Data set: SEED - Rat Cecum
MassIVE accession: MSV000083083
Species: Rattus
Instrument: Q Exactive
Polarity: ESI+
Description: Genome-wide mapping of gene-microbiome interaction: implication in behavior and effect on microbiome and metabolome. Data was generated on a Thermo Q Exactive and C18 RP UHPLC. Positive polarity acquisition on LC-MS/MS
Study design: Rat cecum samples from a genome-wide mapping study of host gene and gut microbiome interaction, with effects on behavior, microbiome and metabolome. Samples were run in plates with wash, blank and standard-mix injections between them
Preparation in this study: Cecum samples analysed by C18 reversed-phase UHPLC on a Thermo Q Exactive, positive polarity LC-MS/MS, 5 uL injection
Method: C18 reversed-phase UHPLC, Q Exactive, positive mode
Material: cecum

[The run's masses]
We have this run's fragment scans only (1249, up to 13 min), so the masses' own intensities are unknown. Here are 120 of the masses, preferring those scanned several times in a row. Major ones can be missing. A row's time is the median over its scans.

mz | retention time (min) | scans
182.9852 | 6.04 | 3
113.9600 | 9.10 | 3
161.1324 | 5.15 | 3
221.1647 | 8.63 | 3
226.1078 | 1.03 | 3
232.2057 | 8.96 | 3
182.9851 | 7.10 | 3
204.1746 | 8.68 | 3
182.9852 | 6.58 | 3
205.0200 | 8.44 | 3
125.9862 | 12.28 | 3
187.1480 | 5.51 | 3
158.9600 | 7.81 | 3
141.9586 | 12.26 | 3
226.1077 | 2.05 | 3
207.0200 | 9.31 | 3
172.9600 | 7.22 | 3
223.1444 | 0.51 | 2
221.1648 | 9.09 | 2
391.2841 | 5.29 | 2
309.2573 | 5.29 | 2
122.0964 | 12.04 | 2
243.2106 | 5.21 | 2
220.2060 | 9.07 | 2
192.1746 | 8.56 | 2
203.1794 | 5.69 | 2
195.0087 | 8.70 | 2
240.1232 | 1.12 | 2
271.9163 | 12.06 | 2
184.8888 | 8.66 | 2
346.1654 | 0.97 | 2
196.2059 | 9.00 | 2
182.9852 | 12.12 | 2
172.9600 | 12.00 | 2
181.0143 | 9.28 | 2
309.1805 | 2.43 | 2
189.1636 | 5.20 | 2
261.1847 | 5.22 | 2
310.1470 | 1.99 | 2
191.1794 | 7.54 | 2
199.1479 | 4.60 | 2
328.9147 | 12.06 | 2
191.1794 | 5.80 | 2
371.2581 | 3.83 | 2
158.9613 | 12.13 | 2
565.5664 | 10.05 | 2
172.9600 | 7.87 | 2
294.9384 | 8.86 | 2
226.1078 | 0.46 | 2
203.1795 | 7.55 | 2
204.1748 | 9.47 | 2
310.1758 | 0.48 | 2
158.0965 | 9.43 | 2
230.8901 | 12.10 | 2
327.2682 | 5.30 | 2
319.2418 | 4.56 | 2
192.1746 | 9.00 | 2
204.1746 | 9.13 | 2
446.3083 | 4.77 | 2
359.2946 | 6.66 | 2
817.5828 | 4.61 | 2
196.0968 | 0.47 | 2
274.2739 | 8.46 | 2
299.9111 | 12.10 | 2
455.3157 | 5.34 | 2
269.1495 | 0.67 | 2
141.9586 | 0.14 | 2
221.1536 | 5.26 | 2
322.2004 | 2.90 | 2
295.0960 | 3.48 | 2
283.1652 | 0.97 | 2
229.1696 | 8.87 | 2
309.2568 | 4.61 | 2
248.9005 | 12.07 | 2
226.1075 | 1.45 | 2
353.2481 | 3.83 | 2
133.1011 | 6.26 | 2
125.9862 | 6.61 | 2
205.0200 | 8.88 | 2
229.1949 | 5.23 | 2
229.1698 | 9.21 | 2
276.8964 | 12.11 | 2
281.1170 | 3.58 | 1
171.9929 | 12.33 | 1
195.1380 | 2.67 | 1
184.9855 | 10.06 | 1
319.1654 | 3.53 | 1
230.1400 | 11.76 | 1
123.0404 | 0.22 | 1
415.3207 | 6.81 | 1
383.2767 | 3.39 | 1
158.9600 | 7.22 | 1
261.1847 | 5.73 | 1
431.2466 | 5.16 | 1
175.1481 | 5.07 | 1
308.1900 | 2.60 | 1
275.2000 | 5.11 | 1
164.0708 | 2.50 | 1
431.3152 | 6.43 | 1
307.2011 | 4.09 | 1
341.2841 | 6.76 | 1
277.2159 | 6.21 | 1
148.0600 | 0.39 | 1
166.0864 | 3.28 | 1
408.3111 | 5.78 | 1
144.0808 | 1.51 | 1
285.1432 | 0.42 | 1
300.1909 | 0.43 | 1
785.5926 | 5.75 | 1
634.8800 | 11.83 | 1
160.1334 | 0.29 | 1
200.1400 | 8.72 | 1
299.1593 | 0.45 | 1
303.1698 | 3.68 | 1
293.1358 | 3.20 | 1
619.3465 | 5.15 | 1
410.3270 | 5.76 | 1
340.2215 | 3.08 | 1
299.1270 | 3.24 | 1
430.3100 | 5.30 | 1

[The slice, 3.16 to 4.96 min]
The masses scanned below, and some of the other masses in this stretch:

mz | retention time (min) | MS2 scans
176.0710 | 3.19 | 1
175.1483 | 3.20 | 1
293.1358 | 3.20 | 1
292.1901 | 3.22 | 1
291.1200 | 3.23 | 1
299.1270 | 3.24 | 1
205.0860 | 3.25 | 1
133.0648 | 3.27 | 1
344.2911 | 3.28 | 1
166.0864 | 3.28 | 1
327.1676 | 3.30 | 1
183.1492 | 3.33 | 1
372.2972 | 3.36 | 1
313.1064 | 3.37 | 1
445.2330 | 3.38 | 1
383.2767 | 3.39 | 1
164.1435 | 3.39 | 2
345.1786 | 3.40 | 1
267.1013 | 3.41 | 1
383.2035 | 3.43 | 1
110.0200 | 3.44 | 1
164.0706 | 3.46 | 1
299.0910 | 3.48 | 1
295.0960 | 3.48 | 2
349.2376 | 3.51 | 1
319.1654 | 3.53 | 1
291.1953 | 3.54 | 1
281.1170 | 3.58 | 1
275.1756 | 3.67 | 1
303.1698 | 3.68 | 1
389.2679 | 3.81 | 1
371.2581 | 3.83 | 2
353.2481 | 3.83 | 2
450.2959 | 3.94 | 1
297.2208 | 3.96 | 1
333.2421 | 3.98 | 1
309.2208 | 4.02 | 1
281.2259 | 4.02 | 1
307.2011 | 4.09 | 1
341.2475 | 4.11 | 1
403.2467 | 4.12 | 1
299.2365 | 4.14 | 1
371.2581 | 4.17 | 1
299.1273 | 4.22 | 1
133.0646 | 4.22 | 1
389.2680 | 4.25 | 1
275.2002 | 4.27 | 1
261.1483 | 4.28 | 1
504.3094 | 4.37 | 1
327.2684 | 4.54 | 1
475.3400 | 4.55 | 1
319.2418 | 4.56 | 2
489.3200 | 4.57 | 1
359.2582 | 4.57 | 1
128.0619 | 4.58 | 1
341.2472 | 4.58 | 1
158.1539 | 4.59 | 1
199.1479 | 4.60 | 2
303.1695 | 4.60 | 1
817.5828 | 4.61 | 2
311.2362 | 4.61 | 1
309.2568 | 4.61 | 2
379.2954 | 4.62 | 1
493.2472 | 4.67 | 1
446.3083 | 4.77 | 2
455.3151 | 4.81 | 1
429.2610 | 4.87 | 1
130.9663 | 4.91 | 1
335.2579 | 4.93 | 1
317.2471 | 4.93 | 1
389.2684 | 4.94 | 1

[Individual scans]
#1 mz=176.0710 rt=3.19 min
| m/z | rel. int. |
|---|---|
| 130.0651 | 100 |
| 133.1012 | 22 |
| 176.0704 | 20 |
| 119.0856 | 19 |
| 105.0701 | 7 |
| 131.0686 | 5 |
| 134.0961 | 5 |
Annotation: Likely Indole-3-acetic acid, O=C(O)Cc1c[nH]c2ccccc12 (C10H9NO2, [M+H]+). Confidence 0.75. Class: Indoles and derivatives.
Peak assignments:
176.0704: C10H10NO2+ precursor
130.0651: C9H8N+ indolylmethyl (quinolinium)
105.0701: C8H9+ (C2HNO2 lost)
Possible structures for C10H9NO2 [M+H]+ (probability):
Indole-3-acetic acid, O=C(O)Cc1c[nH]c2ccccc12 75%
other 25%

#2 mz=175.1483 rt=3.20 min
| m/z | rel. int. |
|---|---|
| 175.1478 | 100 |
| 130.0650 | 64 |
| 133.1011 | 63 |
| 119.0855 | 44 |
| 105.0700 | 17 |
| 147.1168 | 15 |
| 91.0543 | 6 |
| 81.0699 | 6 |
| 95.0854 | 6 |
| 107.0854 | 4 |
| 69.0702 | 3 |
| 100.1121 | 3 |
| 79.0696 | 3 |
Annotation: The ion is C13H19+. Confidence 0.98.
Peak assignments:
175.1478: C13H19+ precursor
147.1168: C11H15+ (C2H4 lost)
133.1011: C10H13+ (C3H6 lost)
119.0855: C9H11+ (C4H8 lost)
107.0854: C8H11+ (C5H8 lost)
105.0700: C8H9+ (C5H10 lost)
95.0854: C7H11+ (C6H8 lost)
91.0543: C7H7+ (C6H12 lost)
81.0699: C6H9+ (C7H10 lost)
69.0702: C5H9+

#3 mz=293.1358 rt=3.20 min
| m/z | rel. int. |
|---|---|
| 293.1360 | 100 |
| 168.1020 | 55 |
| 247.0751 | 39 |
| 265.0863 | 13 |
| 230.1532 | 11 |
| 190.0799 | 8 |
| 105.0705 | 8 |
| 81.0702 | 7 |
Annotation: Fragments with one fitting formula: 105.0705 C8H9+, 81.0702 C6H9+.

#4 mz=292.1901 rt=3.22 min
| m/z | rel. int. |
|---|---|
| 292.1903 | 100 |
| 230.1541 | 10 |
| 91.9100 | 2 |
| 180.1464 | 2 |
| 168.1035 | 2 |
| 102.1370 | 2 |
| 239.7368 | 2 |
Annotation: Ion formula probably C17H26NO3+.

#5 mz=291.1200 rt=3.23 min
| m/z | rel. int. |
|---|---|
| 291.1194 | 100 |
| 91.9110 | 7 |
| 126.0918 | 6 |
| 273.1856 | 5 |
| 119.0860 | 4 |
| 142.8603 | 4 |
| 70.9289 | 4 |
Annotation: Ion formula probably C14H20NaO5+. A better scan would help confirm this.

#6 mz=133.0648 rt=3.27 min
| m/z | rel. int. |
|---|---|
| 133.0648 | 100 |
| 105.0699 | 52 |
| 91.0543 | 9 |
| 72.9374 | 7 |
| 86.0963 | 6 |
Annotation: Neutral losses: CO to 105.0699, C2H2O to 91.0543. Fragments with one fitting formula: 105.0699 C8H9+, 91.0543 C7H7+, 86.0963 C5H12N+. Commonly read as 91.0543 (benzyl or tropylium), though other structures fit.

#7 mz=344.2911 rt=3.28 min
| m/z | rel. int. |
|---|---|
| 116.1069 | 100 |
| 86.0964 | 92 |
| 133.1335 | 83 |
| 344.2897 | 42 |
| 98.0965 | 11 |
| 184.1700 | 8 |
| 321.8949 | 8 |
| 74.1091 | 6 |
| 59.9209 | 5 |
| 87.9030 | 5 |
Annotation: Likely formula C18H37N3O3 ([M+H]+, ion C18H38N3O3+). Confidence 0.92. Class: Carboxylic acids and derivatives.
Peak assignments:
344.2897: C18H38N3O3+ precursor
184.1700: C11H22NO+
133.1335: C6H17N2O+
116.1069: C6H14NO+
98.0965: C6H12N+
86.0964: C5H12N+

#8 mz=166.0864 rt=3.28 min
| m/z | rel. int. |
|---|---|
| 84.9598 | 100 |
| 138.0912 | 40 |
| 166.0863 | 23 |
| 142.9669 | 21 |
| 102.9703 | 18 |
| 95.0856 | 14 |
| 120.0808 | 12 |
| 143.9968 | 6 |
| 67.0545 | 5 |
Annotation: The ion is C9H12NO2+. Much of the strong signal is not assigned to this ion.

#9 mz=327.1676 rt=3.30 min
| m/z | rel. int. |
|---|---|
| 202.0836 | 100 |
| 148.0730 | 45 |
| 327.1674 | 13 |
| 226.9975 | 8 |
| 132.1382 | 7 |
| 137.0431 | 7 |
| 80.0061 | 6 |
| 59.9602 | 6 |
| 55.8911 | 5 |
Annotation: Ion formula probably C17H24N2NaO3+. Confidence 0.71.
Peak assignments:
327.1674: C17H24N2NaO3+ precursor
202.0836: C10H13NNaO2+
148.0730: C7H11NNaO+
132.1382: C7H18NO+

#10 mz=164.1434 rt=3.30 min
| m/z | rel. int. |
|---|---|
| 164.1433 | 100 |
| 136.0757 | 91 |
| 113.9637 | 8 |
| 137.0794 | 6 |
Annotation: The ion is C11H18N+.

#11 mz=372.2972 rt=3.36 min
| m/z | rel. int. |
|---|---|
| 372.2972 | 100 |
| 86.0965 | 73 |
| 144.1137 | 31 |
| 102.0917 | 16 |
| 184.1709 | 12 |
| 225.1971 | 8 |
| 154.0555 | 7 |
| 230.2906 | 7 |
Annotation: Fragments with one fitting formula: 102.0917 C5H12NO+, 86.0965 C5H12N+. Commonly read as 86.0965 (leucine or isoleucine immonium), though other structures fit.

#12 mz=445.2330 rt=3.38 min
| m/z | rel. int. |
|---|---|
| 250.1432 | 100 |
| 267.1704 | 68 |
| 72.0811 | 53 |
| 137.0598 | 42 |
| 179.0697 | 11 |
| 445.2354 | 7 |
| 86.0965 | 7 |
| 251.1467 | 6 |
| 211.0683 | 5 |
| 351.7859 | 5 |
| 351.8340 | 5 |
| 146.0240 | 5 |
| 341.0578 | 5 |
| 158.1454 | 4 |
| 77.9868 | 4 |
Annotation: Tentatively JBIR-94, COc1cc(CCC(=O)NCCCCNC(=O)CCc2ccc(O)c(OC)c2)ccc1O (C24H32N2O6, [M+H]+). Confidence 0.69. Class: Phenols.
Peak assignments:
445.2354: C24H33N2O6+ precursor
267.1704: C14H23N2O3+
250.1432: C14H20NO3+
179.0697: C10H11O3+
137.0598: C8H9O2+
86.0965: C5H12N+
72.0811: C4H10N+
Possible structures for C24H32N2O6 [M+H]+ (probability):
JBIR-94, COc1cc(CCC(=O)NCCCCNC(=O)CCc2ccc(O)c(OC)c2)ccc1O 69%
other 31%

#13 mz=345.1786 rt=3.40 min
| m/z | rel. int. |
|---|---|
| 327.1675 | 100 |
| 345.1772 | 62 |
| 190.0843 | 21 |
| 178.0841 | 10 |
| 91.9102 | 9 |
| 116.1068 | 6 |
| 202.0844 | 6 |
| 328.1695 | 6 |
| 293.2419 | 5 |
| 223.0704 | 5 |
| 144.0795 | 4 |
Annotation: Ion formula probably C17H26N2NaO4+. This ion alone may not settle the call. Confidence 0.63.
Peak assignments:
345.1772: C17H26N2NaO4+ precursor
327.1675: C17H24N2NaO3+ (H2O lost)
223.0704: C10H11N2O4+
202.0844: C10H13NNaO2+
190.0843: C9H13NNaO2+
178.0841: C8H13NNaO2+
116.1068: C6H14NO+

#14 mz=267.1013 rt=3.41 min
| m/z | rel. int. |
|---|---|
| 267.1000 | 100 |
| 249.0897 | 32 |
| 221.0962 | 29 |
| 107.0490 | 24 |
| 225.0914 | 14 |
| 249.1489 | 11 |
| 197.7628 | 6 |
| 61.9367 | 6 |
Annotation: The ion is C17H15O3+. Confidence 1.00.
Peak assignments:
267.1000: C17H15O3+ precursor
225.0914: C15H13O2+ (C2H2O lost)
221.0962: C16H13O+ (CH2O2 lost)
107.0490: C7H7O+

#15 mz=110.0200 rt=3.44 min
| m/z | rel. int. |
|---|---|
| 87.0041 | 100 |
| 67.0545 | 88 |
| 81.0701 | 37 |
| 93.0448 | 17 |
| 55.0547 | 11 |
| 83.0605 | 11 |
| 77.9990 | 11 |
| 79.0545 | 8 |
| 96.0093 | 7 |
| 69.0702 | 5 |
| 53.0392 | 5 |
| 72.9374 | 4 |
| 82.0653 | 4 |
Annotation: Likely inorganic or metal-containing ion. A better scan would help confirm this. Confidence 0.90.

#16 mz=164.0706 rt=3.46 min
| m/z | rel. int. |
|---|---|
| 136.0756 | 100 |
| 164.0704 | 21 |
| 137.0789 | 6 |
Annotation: The ion is C9H10NO2+. A better scan would help confirm this. Confidence 0.96.
Peak assignments:
164.0704: C9H10NO2+ precursor
136.0756: C8H10NO+ (CO lost)
Possible structures for C9H11NO3 [M+H-H2O]+ (probability):
Tyrosine, NC(Cc1ccc(O)cc1)C(=O)O 13%
2-(2-imino-6-oxocyclohexylidene)propanoic acid, CC(C(=O)O)=C1C(=N)CCCC1=O 5%
CC(=O)c1c(CO)cnc(C)c1O 4%
3-Hydroxyphenylalanine, NC(Cc1cccc(O)c1)C(=O)O 3%
other 75%

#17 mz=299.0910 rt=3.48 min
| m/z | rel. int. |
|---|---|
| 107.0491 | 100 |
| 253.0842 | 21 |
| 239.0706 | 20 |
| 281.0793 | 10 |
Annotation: Likely formula C17H14O5 ([M+H]+, ion C17H15O5+). Confidence 0.86.
Peak assignments:
239.0706: C15H11O3+ (C2H4O2 lost)
107.0491: C7H7O+
Possible structures for C17H14O5 [M+H]+ (probability):
O=C1C=C(c2ccc(O)cc2O)C(Cc2ccc(O)cc2)O1 49%
O=C(O)C=C1c2ccc(O)cc2OC1Cc1ccc(O)cc1 4%
O=C1OC(Cc2ccc(O)cc2)C(c2ccc(O)cc2)=C1O 3%
other 44%

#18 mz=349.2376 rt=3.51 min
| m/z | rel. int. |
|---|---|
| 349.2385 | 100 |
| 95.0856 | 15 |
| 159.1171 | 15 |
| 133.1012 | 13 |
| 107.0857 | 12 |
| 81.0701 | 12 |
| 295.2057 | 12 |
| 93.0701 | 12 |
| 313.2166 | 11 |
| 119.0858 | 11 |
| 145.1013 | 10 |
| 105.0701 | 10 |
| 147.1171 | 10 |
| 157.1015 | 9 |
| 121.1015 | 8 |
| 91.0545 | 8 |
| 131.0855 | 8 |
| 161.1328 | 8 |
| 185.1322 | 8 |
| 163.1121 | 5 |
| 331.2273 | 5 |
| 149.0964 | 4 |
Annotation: Tentatively Alfadolone, CC12CC(=O)C3C(CCC4CC(O)CCC43C)C1CCC2C(=O)CO (C21H32O4, [M+H]+). Confidence 0.63. Class: Steroids and steroid derivatives.
Peak assignments:
349.2385: C21H33O4+ precursor
331.2273: C21H31O3+ (H2O lost)
313.2166: C21H29O2+ (2 H2O lost)
295.2057: C21H27O+ (3 H2O lost)
185.1322: C14H17+
163.1121: C11H15O+
161.1328: C12H17+
159.1171: C12H15+
157.1015: C12H13+
149.0964: C10H13O+
147.1171: C11H15+
145.1013: C11H13+
133.1012: C10H13+
131.0855: C10H11+
121.1015: C9H13+
119.0858: C9H11+
107.0857: C8H11+
105.0701: C8H9+
95.0856: C7H11+
93.0701: C7H9+
91.0545: C7H7+
81.0701: C6H9+
Possible structures for C21H32O4 [M+H]+ (probability):
Alfadolone, CC12CC(=O)C3C(CCC4CC(O)CCC43C)C1CCC2C(=O)CO 63%
CC(=O)C1(O)CCC2C3CCC4CC(O)CCC4(C)C3C(=O)CC21C 5%
CC12CCC(O)CC1CCC1C2CCC2(C)C1CC1OC12C(=O)CO 4%
other 28%

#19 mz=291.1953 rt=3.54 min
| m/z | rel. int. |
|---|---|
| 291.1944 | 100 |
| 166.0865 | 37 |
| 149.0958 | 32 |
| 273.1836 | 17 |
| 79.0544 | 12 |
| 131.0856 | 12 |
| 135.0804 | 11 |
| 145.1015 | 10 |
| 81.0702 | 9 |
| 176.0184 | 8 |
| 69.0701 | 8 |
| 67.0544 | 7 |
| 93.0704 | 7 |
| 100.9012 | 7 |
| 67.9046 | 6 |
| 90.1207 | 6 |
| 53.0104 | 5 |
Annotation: The ion is C18H27O3+. Confidence 0.99.
Peak assignments:
291.1944: C18H27O3+ precursor
273.1836: C18H25O2+ (H2O lost)
149.0958: C10H13O+
145.1015: C11H13+
135.0804: C9H11O+
131.0856: C10H11+
93.0704: C7H9+
81.0702: C6H9+
79.0544: C6H7+
69.0701: C5H9+
67.0544: C5H7+

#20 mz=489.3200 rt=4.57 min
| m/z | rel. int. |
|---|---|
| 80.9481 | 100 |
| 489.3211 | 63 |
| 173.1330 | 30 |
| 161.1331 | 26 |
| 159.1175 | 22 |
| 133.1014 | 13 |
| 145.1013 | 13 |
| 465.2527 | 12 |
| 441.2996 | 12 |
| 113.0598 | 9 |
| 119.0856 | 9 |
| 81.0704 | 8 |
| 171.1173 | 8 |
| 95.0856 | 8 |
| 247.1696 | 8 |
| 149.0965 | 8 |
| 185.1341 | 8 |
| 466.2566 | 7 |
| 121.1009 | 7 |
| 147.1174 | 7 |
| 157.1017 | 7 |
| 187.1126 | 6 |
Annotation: Ion formula probably C29H45O6+. Confidence 0.55.
Peak assignments:
489.3211: C29H45O6+ precursor
441.2996: C28H41O4+ (CH4O2 lost)
247.1696: C16H23O2+
187.1126: C13H15O+
173.1330: C13H17+
171.1173: C13H15+
161.1331: C12H17+
159.1175: C12H15+
157.1017: C12H13+
149.0965: C10H13O+
147.1174: C11H15+
145.1013: C11H13+
133.1014: C10H13+
121.1009: C9H13+
119.0856: C9H11+
113.0598: C6H9O2+
95.0856: C7H11+
81.0704: C6H9+

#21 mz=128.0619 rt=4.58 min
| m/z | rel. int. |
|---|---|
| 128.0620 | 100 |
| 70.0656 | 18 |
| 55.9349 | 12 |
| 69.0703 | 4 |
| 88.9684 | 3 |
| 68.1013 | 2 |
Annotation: Likely inorganic or metal-containing ion. A better scan would help confirm this. Confidence 0.73.

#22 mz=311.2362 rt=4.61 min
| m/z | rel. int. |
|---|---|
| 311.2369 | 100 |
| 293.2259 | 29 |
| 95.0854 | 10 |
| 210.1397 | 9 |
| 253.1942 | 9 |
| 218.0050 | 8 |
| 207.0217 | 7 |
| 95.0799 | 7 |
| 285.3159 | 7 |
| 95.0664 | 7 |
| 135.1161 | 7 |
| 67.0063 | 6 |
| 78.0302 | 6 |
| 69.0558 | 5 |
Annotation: Ion formula probably C22H31O+. Confidence 0.75.
Peak assignments:
311.2369: C22H31O+ precursor
293.2259: C22H29+ (H2O lost)
253.1942: C19H25+ (C3H6O lost)
210.1397: C16H18+•
135.1161: C10H15+
95.0854: C7H11+
Possible structures (probability):
CC12CCC(O)CC1CCC1C2CCC23CC=CC(=O)C2CCC13 as [M+H-H2O]+ 10%
CC12CCC(O)CC1CCC1C2CCC23C=CC(=O)CC2CCC13 as [M+H-H2O]+ 6%
CC12CCC3C4(C)CCC5(C=C5)CC4=CCC3(C)C1CCC2=O as [M+H]+ 3%
other 81%

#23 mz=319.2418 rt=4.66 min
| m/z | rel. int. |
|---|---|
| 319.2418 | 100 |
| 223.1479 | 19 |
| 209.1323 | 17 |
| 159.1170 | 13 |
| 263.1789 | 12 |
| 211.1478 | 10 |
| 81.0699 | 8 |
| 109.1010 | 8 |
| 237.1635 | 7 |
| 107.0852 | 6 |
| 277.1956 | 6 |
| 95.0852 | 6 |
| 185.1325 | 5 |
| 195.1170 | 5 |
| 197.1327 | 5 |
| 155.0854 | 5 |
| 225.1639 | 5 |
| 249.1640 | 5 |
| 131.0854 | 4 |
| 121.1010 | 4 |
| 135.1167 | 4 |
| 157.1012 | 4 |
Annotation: Ion formula probably C24H31+. Confidence 0.77.
Peak assignments:
319.2418: C24H31+ precursor
277.1956: C21H25+ (C3H6 lost)
263.1789: C20H23+ (C4H8 lost)
249.1640: C19H21+ (C5H10 lost)
237.1635: C18H21+ (C6H10 lost)
225.1639: C17H21+ (C7H10 lost)
223.1479: C17H19+ (C7H12 lost)
211.1478: C16H19+
209.1323: C16H17+
197.1327: C15H17+
195.1170: C15H15+
185.1325: C14H17+
159.1170: C12H15+
157.1012: C12H13+
155.0854: C12H11+
135.1167: C10H15+
131.0854: C10H11+
121.1010: C9H13+
109.1010: C8H13+
107.0852: C8H11+
95.0852: C7H11+
81.0699: C6H9+

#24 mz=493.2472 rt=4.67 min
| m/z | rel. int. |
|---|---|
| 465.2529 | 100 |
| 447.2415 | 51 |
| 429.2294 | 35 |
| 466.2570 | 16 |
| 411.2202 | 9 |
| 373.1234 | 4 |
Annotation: Neutral losses: CO to 465.2529, CH2O2 to 447.2415. Candidate ion formulas, none certain: C32H33N2O3+ 0.38.

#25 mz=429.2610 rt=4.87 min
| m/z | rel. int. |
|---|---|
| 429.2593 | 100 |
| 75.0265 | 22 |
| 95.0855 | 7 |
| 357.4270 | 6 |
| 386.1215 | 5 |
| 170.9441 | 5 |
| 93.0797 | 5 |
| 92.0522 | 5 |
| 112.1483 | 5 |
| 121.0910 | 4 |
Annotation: Ion formula probably C24H38NaO5+. A better scan would help confirm this.

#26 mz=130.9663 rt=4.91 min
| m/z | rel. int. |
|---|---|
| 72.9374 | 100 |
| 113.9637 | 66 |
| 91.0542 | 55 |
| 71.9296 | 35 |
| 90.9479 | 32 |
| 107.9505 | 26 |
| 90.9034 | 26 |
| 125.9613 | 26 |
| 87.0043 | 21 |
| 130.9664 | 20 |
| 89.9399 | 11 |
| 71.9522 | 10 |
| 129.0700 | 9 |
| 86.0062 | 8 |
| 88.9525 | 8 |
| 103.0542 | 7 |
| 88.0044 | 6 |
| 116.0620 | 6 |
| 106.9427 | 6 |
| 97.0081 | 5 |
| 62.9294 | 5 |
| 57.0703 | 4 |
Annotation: Likely inorganic or metal-containing ion. Confidence 0.80.

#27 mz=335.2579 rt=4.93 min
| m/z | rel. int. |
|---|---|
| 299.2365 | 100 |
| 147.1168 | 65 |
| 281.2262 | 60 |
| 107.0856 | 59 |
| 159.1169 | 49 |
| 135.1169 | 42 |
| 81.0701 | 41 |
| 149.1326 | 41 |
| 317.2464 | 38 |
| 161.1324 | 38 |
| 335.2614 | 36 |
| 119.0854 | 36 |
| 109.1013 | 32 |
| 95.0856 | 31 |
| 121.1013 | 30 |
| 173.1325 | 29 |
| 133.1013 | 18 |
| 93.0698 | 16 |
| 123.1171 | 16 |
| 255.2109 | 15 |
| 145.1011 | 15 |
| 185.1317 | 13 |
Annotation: [M+H]+ of C21H34O3. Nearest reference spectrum 11-Keto-pregnanediol, CC(O)C1CCC2C3CCC4CC(O)CCC4(C)C3C(=O)CC12C; the fit is partial, so an isomer is as likely. Compound class: Steroids and steroid derivatives.
Peak assignments:
335.2614: C21H35O3+ precursor
317.2464: C21H33O2+ (H2O lost)
299.2365: C21H31O+ (2 H2O lost)
281.2262: C21H29+ (3 H2O lost)
255.2109: C19H27+
173.1325: C13H17+
161.1324: C12H17+
159.1169: C12H15+
149.1326: C11H17+
147.1168: C11H15+
145.1011: C11H13+
135.1169: C10H15+
133.1013: C10H13+
123.1171: C9H15+
121.1013: C9H13+
119.0854: C9H11+
109.1013: C8H13+
107.0856: C8H11+
95.0856: C7H11+

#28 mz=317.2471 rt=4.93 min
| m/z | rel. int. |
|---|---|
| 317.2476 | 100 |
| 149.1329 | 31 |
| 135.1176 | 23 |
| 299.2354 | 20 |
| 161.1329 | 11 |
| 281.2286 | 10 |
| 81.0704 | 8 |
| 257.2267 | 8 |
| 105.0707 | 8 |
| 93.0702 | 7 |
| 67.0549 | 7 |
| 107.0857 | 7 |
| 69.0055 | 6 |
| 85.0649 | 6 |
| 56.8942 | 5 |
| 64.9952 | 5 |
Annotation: Comes out with scan 27, and the two masses fit one molecule, C21H34O3, as [M+H]+ there and [M+H-H2O]+ here. That would make the ion C21H33O2+.
Peak assignments:
317.2476: C21H33O2+ precursor
257.2267: C19H29+ (C2H4O2 lost)
161.1329: C12H17+
149.1329: C11H17+
135.1176: C10H15+
107.0857: C8H11+
105.0707: C8H9+
93.0702: C7H9+
85.0649: C5H9O+
81.0704: C6H9+
67.0549: C5H7+
Possible structures for C21H32O2 [M+H]+ (probability):
5beta-pregnan-3,20-dione, CC(=O)C1CCC2C3CCC4CC(=O)CCC4(C)C3CCC12C 31%
C=CC12CCC(O)CC1=CCC1C2CCC2(C)C1CCC2(C)O 8%
pregn-20-yne-3,17-diol, (3alpha,5beta,17alpha)-, C#CC1(O)CCC2C3CCC4CC(O)CCC4(C)C3CCC21C 4%
other 57%

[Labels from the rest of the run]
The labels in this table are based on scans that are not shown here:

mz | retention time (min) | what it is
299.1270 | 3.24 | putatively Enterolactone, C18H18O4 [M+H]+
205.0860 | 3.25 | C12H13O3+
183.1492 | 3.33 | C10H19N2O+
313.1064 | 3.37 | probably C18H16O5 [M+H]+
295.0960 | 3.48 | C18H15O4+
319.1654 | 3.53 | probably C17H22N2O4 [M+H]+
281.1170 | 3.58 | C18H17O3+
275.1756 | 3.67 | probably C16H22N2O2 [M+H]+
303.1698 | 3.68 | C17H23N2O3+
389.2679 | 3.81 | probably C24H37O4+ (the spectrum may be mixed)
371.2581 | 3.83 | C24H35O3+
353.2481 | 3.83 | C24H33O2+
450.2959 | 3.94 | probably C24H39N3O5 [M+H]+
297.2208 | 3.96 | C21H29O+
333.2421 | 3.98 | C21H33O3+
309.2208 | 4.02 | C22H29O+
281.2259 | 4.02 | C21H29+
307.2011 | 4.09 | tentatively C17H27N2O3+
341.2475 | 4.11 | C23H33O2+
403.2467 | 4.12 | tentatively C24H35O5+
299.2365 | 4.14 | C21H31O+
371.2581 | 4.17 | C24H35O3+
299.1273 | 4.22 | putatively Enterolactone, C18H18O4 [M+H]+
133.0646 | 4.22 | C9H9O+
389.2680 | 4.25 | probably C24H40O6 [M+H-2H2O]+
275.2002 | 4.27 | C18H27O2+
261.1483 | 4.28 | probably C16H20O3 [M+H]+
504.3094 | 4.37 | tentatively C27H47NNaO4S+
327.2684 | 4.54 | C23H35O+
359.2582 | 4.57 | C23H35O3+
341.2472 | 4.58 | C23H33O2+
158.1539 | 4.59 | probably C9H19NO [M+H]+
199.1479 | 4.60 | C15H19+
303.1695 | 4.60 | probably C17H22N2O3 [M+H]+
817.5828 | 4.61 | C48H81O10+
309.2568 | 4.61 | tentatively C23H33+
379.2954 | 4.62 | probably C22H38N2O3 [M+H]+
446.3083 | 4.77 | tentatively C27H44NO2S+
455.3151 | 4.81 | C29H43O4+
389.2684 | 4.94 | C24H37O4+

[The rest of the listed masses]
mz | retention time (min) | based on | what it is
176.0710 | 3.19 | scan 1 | likely Indole-3-acetic acid, C10H9NO2 [M+H]+
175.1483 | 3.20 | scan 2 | C13H19+
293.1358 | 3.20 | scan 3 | unknown
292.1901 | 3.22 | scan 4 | tentatively C17H26NO3+
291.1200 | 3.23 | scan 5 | tentatively C14H20NaO5+
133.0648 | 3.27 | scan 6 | unknown
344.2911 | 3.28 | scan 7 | probably C18H37N3O3 [M+H]+
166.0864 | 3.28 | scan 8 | probably C9H12NO2+ (the spectrum may be mixed)
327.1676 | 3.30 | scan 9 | tentatively C17H24N2NaO3+
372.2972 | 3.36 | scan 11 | unknown
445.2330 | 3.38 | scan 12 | tentatively JBIR-94, C24H32N2O6 [M+H]+
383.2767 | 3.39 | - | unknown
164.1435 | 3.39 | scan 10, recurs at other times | probably C11H18N+ (perhaps background, or a peak's tail)
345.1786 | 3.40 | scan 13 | tentatively C17H26N2NaO4+
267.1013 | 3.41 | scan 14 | C17H15O3+
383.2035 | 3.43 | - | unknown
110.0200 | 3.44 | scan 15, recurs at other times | probably an inorganic or metal-containing ion (perhaps background, or a peak's tail)
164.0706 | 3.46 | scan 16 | probably C9H10NO2+
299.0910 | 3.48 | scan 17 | probably C17H14O5 [M+H]+
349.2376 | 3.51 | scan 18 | tentatively Alfadolone, C21H32O4 [M+H]+
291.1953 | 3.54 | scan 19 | C18H27O3+
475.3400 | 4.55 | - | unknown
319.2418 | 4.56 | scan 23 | tentatively C24H31+
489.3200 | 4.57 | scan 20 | tentatively C29H45O6+
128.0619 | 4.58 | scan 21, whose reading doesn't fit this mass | unknown
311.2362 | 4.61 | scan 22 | tentatively C22H31O+
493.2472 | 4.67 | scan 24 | unknown
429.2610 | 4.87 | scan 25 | tentatively C24H38NaO5+
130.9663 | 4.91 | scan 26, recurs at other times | probably an inorganic or metal-containing ion (perhaps background, or a peak's tail)
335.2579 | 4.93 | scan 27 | tentatively 11-Keto-pregnanediol or an isomer, C21H34O3 [M+H]+
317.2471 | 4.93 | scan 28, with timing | probably [M+H-H2O]+ of the molecule that gives 335.2579 (tentatively 11-Keto-pregnanediol or an isomer)

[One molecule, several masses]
- At 4.93 min, 2 masses probably come from one molecule, tentatively 11-Keto-pregnanediol or an isomer (C21H34O3): 335.2579 [M+H]+ and 317.2471 [M+H-H2O]+.